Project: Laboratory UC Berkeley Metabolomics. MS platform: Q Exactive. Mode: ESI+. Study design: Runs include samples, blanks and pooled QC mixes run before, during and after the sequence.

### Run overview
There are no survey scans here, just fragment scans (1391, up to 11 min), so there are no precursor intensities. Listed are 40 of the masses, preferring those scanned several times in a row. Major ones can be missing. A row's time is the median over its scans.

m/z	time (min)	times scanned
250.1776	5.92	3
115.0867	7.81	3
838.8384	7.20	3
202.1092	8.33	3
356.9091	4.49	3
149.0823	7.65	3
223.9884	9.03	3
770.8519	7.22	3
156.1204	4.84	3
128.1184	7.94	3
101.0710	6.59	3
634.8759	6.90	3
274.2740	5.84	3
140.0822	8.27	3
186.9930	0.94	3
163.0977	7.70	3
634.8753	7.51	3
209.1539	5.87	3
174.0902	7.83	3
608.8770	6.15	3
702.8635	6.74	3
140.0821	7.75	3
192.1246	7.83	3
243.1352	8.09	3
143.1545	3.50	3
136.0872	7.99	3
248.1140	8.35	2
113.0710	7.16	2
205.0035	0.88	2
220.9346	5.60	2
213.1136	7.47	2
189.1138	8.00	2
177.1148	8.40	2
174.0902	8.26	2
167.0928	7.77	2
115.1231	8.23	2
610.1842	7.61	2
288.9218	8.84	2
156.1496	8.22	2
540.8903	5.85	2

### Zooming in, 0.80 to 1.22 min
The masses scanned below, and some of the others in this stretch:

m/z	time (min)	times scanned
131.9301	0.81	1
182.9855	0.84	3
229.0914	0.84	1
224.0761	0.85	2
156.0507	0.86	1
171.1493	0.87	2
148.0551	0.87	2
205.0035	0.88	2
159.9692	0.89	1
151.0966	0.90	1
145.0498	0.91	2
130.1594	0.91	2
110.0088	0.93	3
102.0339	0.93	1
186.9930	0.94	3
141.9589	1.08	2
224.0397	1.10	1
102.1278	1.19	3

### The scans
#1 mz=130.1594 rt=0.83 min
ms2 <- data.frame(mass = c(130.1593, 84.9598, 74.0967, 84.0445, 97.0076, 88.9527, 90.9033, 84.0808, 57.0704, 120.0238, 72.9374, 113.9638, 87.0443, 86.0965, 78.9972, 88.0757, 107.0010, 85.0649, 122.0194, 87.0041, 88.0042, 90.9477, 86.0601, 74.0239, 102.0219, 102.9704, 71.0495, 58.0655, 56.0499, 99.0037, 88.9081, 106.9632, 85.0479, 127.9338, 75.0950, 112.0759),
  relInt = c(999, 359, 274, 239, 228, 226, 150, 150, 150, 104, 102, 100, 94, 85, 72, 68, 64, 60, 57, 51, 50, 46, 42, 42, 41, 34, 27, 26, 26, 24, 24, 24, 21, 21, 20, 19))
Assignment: Best ion formula, uncertain: C8H20N+. Much of the strong signal is not assigned to this ion.

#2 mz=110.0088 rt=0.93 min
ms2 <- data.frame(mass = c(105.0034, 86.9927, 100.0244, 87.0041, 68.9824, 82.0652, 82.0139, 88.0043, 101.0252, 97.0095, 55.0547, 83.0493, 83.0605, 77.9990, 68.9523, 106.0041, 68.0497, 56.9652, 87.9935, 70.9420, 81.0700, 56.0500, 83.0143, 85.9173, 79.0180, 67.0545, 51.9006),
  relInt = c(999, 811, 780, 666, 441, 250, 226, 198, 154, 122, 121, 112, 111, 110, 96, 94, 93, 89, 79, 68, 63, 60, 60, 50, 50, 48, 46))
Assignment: Likely magnesium adduct ion: MgC3H4NO2+. (p = 0.96)

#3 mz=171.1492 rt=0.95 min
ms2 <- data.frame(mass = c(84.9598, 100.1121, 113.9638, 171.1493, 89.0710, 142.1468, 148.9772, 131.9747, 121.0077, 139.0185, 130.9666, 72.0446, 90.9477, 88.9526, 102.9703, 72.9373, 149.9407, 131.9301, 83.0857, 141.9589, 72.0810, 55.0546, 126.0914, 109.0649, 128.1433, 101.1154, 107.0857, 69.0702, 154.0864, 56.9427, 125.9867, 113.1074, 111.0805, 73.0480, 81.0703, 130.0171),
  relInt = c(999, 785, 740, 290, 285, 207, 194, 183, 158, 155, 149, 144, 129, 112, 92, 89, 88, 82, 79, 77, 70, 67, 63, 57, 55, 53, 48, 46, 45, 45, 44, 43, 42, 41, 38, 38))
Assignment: Best ion formula, uncertain: C9H19N2O+. Much of the strong signal is not assigned to this ion.

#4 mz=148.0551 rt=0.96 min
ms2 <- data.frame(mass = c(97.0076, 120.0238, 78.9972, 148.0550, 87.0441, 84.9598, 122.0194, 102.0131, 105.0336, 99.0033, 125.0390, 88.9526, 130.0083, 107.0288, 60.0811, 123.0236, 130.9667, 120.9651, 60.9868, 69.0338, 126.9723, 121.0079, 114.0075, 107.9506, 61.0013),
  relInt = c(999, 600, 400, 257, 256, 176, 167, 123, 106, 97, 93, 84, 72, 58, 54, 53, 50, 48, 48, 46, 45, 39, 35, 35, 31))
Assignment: Mass differences fit C2H4 to 120.0238, C2H6O to 102.0131. By mass alone: 87.0441 C4H7O2+, 60.0811 C3H10N+.

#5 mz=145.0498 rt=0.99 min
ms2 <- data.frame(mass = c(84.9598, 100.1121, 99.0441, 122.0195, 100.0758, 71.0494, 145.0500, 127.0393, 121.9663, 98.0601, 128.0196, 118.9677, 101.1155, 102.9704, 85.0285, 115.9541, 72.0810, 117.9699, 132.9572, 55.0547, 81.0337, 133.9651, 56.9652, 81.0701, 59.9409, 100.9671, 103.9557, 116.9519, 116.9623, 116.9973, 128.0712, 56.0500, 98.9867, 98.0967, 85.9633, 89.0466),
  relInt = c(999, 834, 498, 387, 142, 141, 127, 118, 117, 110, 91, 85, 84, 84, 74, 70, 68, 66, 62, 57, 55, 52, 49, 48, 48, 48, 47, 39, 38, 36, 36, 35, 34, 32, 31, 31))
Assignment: Composition C6H9O4+; not identified further. Much of the strong signal is not assigned to this ion.

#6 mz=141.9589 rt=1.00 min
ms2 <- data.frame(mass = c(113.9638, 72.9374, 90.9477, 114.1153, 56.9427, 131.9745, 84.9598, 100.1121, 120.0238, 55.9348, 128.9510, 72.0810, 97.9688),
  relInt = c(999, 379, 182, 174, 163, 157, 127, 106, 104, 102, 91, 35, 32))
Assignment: Reads as inorganic or metal-containing ion. (p = 0.80)

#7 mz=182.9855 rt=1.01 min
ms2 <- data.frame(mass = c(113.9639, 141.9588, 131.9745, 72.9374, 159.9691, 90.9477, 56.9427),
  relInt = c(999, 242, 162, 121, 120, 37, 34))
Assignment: Reads as inorganic or metal-containing ion. (p = 0.80)

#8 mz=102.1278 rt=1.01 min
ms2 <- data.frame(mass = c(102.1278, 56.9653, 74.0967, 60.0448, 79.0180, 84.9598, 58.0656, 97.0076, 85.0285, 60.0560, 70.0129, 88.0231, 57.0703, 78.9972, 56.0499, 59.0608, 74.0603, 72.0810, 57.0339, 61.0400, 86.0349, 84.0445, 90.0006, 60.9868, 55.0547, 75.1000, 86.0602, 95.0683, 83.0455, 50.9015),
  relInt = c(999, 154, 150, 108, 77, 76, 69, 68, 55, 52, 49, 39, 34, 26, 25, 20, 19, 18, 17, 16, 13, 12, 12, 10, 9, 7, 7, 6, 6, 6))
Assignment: Best ion formula, uncertain: C6H16N+.

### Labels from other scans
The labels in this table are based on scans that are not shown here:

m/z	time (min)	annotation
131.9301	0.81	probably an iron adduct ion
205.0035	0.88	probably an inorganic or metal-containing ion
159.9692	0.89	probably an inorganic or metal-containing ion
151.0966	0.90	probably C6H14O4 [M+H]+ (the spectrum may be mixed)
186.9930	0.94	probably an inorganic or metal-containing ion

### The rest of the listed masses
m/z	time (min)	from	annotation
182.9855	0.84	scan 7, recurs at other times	probably an inorganic or metal-containing ion (perhaps background, or a peak's tail)
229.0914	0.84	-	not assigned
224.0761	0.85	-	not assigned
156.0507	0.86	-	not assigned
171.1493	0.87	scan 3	tentatively C9H19N2O+ (the spectrum may be mixed)
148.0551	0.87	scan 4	not assigned
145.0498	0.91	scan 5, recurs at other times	probably C6H9O4+ (the spectrum may be mixed) (perhaps background, or a peak's tail)
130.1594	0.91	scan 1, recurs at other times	tentatively C8H20N+ (the spectrum may be mixed) (perhaps background, or a peak's tail)
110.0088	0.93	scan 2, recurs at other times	probably a magnesium adduct ion (perhaps background, or a peak's tail)
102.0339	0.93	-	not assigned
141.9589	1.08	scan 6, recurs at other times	probably an inorganic or metal-containing ion (perhaps background, or a peak's tail)
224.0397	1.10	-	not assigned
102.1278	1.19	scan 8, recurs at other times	tentatively C6H16N+ (perhaps background, or a peak's tail)